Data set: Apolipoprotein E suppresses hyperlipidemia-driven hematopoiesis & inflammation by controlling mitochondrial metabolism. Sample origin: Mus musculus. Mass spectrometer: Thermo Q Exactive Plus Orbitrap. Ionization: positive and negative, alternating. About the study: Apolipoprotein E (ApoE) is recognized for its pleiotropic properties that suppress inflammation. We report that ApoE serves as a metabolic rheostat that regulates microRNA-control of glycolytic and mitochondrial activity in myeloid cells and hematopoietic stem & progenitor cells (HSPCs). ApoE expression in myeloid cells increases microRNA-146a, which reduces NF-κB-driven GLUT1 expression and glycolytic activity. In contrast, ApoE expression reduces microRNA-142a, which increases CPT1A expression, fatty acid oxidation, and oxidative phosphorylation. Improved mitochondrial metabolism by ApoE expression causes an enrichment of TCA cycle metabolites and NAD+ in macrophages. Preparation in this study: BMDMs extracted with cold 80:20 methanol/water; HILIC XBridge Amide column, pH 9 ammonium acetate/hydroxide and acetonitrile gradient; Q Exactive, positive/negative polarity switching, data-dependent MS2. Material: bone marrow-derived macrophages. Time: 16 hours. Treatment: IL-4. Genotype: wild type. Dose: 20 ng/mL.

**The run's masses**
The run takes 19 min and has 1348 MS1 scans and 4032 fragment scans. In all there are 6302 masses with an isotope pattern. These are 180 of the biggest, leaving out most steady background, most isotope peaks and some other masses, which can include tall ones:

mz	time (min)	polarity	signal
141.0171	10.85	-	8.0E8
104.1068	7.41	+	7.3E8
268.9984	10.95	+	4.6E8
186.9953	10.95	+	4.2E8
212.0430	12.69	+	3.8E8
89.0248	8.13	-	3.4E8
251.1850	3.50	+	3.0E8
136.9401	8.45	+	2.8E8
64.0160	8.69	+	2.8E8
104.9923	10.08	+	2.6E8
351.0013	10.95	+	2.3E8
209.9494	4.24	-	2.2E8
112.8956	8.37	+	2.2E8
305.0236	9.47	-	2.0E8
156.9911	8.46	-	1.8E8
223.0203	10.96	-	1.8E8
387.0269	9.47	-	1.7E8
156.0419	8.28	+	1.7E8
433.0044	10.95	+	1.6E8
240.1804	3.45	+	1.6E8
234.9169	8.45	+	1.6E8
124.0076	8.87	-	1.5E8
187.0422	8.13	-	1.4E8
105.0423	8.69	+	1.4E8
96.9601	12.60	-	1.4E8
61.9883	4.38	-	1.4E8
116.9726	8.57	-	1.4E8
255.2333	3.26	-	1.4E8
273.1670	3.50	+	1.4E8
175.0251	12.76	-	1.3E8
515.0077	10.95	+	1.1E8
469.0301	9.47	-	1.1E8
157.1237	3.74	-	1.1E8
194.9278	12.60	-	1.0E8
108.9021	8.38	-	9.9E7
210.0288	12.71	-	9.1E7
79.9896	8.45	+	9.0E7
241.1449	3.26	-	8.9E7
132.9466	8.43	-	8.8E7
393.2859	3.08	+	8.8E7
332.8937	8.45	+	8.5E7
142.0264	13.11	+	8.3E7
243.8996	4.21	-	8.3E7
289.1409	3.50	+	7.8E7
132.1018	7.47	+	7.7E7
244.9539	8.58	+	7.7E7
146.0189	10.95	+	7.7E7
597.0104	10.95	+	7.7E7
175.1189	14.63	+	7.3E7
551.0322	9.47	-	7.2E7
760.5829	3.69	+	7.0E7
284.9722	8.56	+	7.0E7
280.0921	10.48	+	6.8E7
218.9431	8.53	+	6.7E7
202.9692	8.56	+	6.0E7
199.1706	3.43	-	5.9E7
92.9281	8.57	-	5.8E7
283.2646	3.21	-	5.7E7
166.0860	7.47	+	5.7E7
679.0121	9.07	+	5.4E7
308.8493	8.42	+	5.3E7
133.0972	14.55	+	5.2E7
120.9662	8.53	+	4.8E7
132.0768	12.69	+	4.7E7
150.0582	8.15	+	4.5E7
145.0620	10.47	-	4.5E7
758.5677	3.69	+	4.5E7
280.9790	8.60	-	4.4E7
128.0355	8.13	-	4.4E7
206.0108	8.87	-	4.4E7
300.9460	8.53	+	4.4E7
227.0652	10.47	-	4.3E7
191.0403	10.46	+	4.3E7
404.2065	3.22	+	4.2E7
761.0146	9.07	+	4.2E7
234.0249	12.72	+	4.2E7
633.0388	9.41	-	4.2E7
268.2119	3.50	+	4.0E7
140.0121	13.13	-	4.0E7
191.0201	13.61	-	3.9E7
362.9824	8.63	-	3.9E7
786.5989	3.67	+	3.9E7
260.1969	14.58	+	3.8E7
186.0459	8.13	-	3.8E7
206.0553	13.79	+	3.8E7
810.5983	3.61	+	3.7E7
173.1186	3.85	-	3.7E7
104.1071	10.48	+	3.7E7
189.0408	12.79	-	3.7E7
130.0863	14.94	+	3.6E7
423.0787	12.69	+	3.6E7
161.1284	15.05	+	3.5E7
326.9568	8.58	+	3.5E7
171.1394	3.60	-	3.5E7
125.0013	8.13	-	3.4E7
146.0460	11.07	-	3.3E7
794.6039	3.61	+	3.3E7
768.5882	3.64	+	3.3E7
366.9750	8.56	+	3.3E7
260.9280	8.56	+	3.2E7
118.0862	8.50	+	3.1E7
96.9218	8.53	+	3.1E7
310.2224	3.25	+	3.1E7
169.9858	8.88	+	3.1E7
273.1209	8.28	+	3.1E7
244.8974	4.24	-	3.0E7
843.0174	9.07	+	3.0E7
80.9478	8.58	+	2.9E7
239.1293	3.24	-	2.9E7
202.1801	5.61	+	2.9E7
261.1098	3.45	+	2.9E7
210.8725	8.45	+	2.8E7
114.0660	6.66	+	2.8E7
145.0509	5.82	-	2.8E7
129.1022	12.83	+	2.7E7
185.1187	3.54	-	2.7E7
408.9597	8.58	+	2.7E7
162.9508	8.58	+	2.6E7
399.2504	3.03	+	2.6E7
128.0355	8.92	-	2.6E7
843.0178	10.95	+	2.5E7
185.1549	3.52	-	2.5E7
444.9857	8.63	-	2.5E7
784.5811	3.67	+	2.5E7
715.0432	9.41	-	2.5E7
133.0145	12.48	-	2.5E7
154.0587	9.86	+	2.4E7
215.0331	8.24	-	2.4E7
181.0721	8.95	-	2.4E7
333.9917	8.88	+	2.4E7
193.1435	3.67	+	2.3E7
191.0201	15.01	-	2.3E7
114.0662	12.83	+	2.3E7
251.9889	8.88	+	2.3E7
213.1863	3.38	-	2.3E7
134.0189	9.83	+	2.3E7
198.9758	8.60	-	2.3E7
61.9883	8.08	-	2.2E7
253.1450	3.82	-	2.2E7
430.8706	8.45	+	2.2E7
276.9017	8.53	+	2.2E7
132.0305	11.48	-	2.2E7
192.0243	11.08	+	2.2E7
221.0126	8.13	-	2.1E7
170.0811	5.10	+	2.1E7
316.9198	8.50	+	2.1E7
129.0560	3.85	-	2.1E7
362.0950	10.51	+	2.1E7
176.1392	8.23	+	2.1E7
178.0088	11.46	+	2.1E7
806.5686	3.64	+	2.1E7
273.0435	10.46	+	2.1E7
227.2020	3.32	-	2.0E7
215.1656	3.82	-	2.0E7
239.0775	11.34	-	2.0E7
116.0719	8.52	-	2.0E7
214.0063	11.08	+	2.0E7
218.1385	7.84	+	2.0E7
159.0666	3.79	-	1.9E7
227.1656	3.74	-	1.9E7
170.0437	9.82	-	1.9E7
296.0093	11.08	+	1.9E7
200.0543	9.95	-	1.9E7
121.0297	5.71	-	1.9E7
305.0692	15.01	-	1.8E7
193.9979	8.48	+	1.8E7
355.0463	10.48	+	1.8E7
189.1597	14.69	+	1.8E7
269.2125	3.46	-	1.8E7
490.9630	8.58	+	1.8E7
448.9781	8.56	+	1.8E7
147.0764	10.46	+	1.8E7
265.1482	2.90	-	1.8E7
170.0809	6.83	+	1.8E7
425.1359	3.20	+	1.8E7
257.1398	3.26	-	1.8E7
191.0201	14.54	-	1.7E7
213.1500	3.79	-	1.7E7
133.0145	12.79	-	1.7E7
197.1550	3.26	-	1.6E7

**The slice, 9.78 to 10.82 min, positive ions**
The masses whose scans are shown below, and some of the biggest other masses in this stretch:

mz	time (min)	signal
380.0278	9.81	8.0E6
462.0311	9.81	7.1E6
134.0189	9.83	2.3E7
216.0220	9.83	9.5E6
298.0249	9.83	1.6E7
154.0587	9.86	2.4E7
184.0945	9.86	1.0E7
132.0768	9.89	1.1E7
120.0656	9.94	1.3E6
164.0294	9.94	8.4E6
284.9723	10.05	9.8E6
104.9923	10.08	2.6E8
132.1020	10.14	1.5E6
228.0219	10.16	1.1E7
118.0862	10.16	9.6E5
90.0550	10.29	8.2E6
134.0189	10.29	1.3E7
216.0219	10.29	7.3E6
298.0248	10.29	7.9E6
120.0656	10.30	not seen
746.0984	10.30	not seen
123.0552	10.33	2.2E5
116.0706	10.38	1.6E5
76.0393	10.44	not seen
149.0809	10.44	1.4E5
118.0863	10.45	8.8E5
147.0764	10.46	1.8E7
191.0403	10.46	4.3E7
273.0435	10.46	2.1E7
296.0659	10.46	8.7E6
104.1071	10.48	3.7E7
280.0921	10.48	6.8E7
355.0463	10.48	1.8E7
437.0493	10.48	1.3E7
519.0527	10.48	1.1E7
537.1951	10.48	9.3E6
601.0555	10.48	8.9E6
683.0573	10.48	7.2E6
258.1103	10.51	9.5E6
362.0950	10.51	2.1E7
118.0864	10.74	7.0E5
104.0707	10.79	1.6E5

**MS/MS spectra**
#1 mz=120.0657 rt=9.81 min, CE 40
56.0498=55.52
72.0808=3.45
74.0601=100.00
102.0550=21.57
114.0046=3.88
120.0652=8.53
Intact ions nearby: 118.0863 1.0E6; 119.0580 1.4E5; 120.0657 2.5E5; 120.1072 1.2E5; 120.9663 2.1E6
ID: C4H10NO3+; most likely C4H9NO3 as [M+H]+. No structure assigned.
Peak formulas, by exact mass:
56.0498 C3H6N+ (CH2O2 + H2O lost)
74.0601 C3H8NO+ (CH2O2 lost)
102.0550 C4H8NO2+ (H2O lost)
120.0652 C4H10NO3+ (precursor)

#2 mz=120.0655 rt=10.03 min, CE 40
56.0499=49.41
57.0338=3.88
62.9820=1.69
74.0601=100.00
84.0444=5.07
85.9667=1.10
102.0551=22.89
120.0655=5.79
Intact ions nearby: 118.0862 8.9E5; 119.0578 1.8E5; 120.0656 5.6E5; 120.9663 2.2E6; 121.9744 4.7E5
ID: C4H10NO3+; most likely C4H9NO3 as [M+H]+. No structure assigned. Likely class: Carboxylic acids and derivatives.
Peak formulas, by exact mass:
56.0499 C3H6N+ (CH2O2 + H2O lost)
74.0601 C3H8NO+ (CH2O2 lost)
84.0444 C4H6NO+ (2 H2O lost)
102.0551 C4H8NO2+ (H2O lost)
120.0655 C4H10NO3+ (precursor)

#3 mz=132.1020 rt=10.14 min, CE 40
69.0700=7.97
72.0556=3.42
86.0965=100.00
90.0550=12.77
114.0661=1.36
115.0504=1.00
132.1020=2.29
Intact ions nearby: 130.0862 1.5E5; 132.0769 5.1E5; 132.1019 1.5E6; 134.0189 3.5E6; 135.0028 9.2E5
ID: C6H14NO2+; most likely C6H13NO2 as [M+H]+. No structure assigned.
Peak formulas, by exact mass:
69.0700 C5H9+ (CH5NO2 lost)
86.0965 C5H12N+ (CH2O2 lost)
90.0550 C3H8NO2+ (C3H6 lost)
132.1020 C6H14NO2+ (precursor)
Candidates for C6H13NO2 [M+H]+, with the chance of each:
Leucine, CC(C)CC(N)C(=O)O (27%)
Isoleucine, CCC(C)C(N)C(=O)O (6%)
not listed (67%)

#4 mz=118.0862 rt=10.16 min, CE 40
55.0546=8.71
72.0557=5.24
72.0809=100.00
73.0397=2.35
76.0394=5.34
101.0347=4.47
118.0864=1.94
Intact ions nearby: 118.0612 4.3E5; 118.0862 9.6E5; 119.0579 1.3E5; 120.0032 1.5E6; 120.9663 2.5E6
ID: The ion is C5H12NO2+.
Peak formulas, by exact mass:
55.0546 C4H7+ (CH5NO2 lost)
72.0809 C4H10N+ (CH2O2 lost)
76.0394 C2H6NO2+ (C3H6 lost)
118.0864 C5H12NO2+ (precursor)

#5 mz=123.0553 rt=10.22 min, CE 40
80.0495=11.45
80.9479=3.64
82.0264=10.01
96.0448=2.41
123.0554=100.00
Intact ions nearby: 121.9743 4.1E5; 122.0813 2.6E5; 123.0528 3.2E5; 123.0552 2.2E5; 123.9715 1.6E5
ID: The ion is C6H7N2O+.
Peak formulas, by exact mass:
80.0495 C5H6N+ (HNCO lost)
96.0448 C5H6NO+ (HCN lost)
123.0554 C6H7N2O+ (precursor)

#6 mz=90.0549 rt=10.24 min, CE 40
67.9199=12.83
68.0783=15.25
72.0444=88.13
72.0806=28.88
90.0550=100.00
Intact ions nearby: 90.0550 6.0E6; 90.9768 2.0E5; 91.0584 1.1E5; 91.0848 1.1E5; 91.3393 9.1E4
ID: The ion is C3H8NO2+. Possibly formed in the source.
Peak formulas, by exact mass:
72.0444 C3H6NO+ (H2O lost)
90.0550 C3H8NO2+ (precursor)

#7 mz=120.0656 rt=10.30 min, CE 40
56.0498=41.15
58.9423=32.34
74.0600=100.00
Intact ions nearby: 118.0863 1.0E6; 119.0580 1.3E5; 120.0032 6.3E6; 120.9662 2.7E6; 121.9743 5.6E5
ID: C4H10NO3+; most likely C4H9NO3 as [M+H]+. No structure assigned.
Peak formulas, by exact mass:
56.0498 C3H6N+ (CH2O2 + H2O lost)
74.0600 C3H8NO+ (CH2O2 lost)
Candidates for C4H9NO3 [M+H]+, with the chance of each:
threonine, CC(O)C(N)C(=O)O (34%)
2-amino-2-hydroxybutanoic acid, CCC(N)(O)C(=O)O (6%)
not listed (60%)

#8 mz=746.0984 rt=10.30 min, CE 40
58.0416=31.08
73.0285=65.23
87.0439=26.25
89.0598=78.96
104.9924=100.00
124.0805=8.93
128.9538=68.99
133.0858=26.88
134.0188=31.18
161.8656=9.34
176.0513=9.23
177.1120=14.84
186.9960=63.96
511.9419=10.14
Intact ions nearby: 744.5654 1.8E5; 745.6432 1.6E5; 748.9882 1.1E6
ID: Fragments with one fitting formula: 89.0598 C4H9O2+, 87.0439 C4H7O2+, 73.0285 C3H5O2+.

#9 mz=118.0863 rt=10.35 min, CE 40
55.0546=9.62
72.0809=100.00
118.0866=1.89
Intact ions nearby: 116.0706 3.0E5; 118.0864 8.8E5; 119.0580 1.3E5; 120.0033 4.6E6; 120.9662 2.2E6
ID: The ion is C5H12NO2+.
Peak formulas, by exact mass:
55.0546 C4H7+ (CH5NO2 lost)
72.0809 C4H10N+ (CH2O2 lost)
118.0866 C5H12NO2+ (precursor)

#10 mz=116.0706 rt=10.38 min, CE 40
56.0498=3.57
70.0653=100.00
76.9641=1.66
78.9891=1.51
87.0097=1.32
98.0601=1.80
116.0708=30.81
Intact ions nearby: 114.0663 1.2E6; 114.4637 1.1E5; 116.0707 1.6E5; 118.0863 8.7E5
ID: Best structure, with high confidence: Proline, O=C(O)C1CCCN1 (C5H9NO2, [M+H]+).
Peak formulas, by exact mass:
70.0653 C4H8N+ pyrrolinium (proline/pyrrolidine immonium)
116.0708 C5H10NO2+ (precursor)
Candidates for C5H9NO2 [M+H]+, with the chance of each:
Proline, O=C(O)C1CCCN1 (91%)
not listed (9%)

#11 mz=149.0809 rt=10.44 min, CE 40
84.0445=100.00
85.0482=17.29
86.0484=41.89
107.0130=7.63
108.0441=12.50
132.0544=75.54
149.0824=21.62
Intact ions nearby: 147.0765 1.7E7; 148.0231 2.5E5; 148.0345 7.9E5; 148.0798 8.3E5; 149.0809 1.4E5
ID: Mass differences fit NH3 to 132.0544. Fragments with one fitting formula: 84.0445 C4H6NO+.

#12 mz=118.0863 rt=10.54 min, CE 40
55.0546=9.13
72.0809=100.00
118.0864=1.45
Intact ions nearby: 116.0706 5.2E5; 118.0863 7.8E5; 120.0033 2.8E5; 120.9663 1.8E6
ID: The ion is C5H12NO2+.
Peak formulas, by exact mass:
55.0546 C4H7+ (CH5NO2 lost)
72.0809 C4H10N+ (CH2O2 lost)
118.0864 C5H12NO2+ (precursor)

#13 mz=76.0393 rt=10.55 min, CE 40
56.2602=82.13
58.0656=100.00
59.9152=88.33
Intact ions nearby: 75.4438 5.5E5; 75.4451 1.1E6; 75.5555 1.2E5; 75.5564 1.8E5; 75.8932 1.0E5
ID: Ion formula probably C2H6NO2+. A better scan would help confirm this. Some main peaks are unassigned, so the spectrum may be mixed.

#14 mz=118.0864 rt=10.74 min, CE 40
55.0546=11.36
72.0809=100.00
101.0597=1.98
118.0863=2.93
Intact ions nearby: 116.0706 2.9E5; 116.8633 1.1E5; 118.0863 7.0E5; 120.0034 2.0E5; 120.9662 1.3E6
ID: The ion is C5H12NO2+. Likely class: Carboxylic acids and derivatives.
Peak formulas, by exact mass:
55.0546 C4H7+ (CH5NO2 lost)
72.0809 C4H10N+ (CH2O2 lost)
118.0863 C5H12NO2+ (precursor)

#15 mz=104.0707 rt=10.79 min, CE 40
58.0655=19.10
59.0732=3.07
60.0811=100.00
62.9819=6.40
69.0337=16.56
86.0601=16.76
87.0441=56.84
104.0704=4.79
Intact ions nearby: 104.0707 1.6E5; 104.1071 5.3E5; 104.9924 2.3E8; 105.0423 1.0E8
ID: The ion is C4H10NO2+.
Peak formulas, by exact mass:
58.0655 C3H8N+ (CH2O2 lost)
60.0811 C3H10N+ (CO2 lost)
69.0337 C4H5O+ (H2O + NH3 lost)
86.0601 C4H8NO+ (H2O lost)
87.0441 C4H7O2+ (NH3 lost)
104.0704 C4H10NO2+ (precursor)

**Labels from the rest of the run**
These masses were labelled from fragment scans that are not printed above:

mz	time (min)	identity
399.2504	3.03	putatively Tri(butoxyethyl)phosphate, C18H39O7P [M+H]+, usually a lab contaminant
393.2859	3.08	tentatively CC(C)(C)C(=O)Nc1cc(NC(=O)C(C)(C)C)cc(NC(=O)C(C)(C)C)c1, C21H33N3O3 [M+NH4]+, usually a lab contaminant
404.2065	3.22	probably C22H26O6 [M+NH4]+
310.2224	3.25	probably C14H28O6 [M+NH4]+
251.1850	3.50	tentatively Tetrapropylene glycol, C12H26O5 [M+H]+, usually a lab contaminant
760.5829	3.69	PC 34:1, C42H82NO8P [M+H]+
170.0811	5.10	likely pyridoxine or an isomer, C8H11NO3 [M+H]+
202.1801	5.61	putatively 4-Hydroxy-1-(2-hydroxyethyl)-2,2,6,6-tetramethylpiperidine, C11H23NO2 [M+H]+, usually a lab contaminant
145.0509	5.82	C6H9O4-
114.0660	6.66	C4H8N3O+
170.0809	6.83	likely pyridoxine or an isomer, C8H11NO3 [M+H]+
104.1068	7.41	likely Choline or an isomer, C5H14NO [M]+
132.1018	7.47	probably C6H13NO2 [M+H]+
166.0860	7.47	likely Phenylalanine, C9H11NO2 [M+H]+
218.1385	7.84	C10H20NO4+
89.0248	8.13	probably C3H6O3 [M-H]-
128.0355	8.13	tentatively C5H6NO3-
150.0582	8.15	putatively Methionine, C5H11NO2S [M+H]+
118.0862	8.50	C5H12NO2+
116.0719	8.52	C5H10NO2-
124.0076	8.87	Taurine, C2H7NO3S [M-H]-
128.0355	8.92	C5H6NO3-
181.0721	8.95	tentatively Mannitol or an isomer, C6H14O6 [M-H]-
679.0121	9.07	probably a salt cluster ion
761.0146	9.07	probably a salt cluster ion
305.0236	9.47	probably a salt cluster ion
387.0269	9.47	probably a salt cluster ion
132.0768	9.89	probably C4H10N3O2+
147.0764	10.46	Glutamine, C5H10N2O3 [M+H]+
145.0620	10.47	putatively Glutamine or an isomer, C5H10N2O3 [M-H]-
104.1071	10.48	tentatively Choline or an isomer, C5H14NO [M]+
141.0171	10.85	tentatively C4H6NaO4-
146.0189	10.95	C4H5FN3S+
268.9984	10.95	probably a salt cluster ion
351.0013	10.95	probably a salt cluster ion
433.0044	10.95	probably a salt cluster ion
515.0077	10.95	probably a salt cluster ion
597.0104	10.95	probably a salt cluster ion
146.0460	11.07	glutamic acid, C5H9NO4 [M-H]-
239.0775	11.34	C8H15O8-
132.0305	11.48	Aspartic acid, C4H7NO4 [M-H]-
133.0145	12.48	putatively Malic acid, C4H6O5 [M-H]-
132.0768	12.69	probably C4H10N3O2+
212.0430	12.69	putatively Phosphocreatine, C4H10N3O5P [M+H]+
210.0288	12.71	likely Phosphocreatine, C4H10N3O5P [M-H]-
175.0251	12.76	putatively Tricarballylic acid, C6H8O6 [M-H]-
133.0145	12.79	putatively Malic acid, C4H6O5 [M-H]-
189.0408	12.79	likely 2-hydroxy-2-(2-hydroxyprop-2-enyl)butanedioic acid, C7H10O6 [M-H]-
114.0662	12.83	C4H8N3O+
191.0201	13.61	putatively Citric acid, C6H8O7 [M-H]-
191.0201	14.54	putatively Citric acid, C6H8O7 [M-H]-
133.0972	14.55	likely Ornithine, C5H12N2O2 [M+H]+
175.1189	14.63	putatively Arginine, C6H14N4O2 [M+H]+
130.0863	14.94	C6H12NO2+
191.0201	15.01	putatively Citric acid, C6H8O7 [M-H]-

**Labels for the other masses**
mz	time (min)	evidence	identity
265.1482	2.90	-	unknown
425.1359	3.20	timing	probably [M+K]+ of the molecule that gives 404.2065 (C22H26O6)
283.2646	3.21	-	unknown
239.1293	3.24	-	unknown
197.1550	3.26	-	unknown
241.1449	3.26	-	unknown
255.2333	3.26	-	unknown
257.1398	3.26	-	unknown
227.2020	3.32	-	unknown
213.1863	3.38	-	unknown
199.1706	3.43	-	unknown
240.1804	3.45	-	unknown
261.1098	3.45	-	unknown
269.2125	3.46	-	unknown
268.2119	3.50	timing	probably [M+NH4]+ of the molecule that gives 251.1850 (tentatively Tetrapropylene glycol), usually a lab contaminant
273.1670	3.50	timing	probably [M+Na]+ of the molecule that gives 251.1850 (tentatively Tetrapropylene glycol), usually a lab contaminant
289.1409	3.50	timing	probably [M+K]+ of the molecule that gives 251.1850 (tentatively Tetrapropylene glycol), usually a lab contaminant
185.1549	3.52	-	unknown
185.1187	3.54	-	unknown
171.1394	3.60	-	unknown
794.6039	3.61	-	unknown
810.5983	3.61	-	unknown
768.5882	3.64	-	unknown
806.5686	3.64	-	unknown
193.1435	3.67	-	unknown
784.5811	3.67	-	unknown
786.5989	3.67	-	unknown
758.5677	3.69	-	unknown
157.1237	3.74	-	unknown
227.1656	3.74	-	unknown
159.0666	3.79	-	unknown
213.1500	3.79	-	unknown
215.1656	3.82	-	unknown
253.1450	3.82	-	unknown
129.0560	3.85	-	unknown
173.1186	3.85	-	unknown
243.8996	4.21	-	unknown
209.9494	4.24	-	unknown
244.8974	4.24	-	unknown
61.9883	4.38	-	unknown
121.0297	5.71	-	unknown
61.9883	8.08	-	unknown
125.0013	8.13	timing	probably [M+Cl]- of the molecule that gives 89.0248 (C3H6O3)
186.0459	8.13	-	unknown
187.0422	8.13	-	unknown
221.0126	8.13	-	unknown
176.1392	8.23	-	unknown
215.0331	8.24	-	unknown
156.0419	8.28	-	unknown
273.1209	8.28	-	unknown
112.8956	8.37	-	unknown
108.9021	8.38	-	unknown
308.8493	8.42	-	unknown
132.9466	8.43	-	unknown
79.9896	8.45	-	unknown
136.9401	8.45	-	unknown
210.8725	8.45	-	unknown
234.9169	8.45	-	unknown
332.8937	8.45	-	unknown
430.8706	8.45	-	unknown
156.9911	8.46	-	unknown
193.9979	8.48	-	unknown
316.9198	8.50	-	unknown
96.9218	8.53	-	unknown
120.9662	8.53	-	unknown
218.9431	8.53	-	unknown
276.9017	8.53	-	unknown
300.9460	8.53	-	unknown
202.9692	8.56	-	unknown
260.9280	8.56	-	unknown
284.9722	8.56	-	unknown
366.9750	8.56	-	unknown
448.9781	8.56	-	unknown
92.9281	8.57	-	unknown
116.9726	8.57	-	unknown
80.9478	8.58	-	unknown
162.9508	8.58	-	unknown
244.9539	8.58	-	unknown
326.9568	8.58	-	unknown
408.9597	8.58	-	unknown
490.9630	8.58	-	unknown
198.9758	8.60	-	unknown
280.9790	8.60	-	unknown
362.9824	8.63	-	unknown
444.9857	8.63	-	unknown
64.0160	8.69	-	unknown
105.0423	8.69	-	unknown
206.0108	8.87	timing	probably [M-H+CH3COONa]- of the molecule that gives 124.0076 (Taurine)
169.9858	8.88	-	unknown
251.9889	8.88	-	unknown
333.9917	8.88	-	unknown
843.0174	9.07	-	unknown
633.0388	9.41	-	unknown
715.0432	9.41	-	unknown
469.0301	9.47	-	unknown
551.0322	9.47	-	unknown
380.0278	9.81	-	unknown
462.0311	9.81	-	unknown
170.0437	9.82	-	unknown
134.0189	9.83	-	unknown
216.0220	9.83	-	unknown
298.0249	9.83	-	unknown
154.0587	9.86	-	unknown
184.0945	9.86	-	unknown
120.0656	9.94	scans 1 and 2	probably C4H9NO3 [M+H]+
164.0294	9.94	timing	probably [M+2Na-H]+ of the molecule that gives 120.0656 (C4H9NO3)
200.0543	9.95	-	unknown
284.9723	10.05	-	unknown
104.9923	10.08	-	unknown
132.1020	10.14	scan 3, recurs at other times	probably C6H13NO2 [M+H]+ (perhaps background, or a peak's tail)
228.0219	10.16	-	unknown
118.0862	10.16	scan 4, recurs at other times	C5H12NO2+ (perhaps background, or a peak's tail)
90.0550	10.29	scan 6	C3H8NO2+
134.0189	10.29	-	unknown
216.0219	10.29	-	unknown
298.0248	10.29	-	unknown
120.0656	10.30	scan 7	probably C4H9NO3 [M+H]+ (not in the survey scan, so doubtful)
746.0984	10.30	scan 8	unknown
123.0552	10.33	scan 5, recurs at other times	C6H7N2O+ (perhaps background, or a peak's tail)
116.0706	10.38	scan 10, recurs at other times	Proline, C5H9NO2 [M+H]+ (perhaps background, or a peak's tail)
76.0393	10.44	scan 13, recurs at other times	tentatively C2H6NO2+ (the spectrum may be mixed) (not in the survey scan, so doubtful) (perhaps background, or a peak's tail)
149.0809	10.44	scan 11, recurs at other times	unknown (perhaps background, or a peak's tail)
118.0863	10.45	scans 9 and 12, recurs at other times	C5H12NO2+ (perhaps background, or a peak's tail)
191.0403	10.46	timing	probably [M+2Na-H]+ of the molecule that gives 147.0764 (Glutamine)
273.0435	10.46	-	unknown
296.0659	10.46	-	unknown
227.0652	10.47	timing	probably [M-H+CH3COONa]- of the molecule that gives 145.0620 (putatively Glutamine or an isomer)
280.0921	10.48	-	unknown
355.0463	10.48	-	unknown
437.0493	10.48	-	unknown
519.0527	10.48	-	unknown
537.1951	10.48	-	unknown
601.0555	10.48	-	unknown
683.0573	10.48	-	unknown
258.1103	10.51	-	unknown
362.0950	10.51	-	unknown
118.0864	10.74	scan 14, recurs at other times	C5H12NO2+ (perhaps background, or a peak's tail)
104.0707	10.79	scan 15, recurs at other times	C4H10NO2+ (perhaps background, or a peak's tail)
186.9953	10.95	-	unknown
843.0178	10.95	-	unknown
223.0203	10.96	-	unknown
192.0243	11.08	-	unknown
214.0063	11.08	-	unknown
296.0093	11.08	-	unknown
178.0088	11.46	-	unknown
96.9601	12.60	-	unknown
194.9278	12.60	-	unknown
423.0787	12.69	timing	probably [2M+H]+ of the molecule that gives 212.0430 (putatively Phosphocreatine)
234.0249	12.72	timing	probably [M+Na]+ of the molecule that gives 212.0430 (putatively Phosphocreatine)
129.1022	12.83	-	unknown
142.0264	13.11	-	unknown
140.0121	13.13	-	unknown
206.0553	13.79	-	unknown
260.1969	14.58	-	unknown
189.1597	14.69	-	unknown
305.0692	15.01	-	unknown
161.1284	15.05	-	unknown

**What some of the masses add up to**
- At 3.22 min, 2 masses probably come from one molecule, C22H26O6: 404.2065 [M+NH4]+ and 425.1359 [M+K]+.
- At 3.50 min, 4 masses probably come from one molecule, tentatively Tetrapropylene glycol (C12H26O5), usually a lab contaminant: 251.1850 [M+H]+, 273.1670 [M+Na]+, 268.2119 [M+NH4]+ and 289.1409 [M+K]+.
- At 8.13 min, 2 masses probably come from one molecule, C3H6O3: 89.0248 [M-H]- and 125.0013 [M+Cl]-.
- At 8.87 min, 2 masses probably come from one molecule, Taurine (C2H7NO3S): 124.0076 [M-H]- and 206.0108 [M-H+CH3COONa]-.
- At 9.94 min, 2 masses probably come from one molecule, C4H9NO3: 120.0656 [M+H]+ and 164.0294 [M+2Na-H]+.
- At 10.46 min, 2 masses probably come from one molecule, Glutamine (C5H10N2O3): 147.0764 [M+H]+ and 191.0403 [M+2Na-H]+.
- At 10.47 min, 2 masses probably come from one molecule, putatively Glutamine or an isomer (C5H10N2O3): 145.0620 [M-H]- and 227.0652 [M-H+CH3COONa]-.
- At 12.69 min, 3 masses probably come from one molecule, putatively Phosphocreatine (C4H10N3O5P): 212.0430 [M+H]+, 234.0249 [M+Na]+ and 423.0787 [2M+H]+.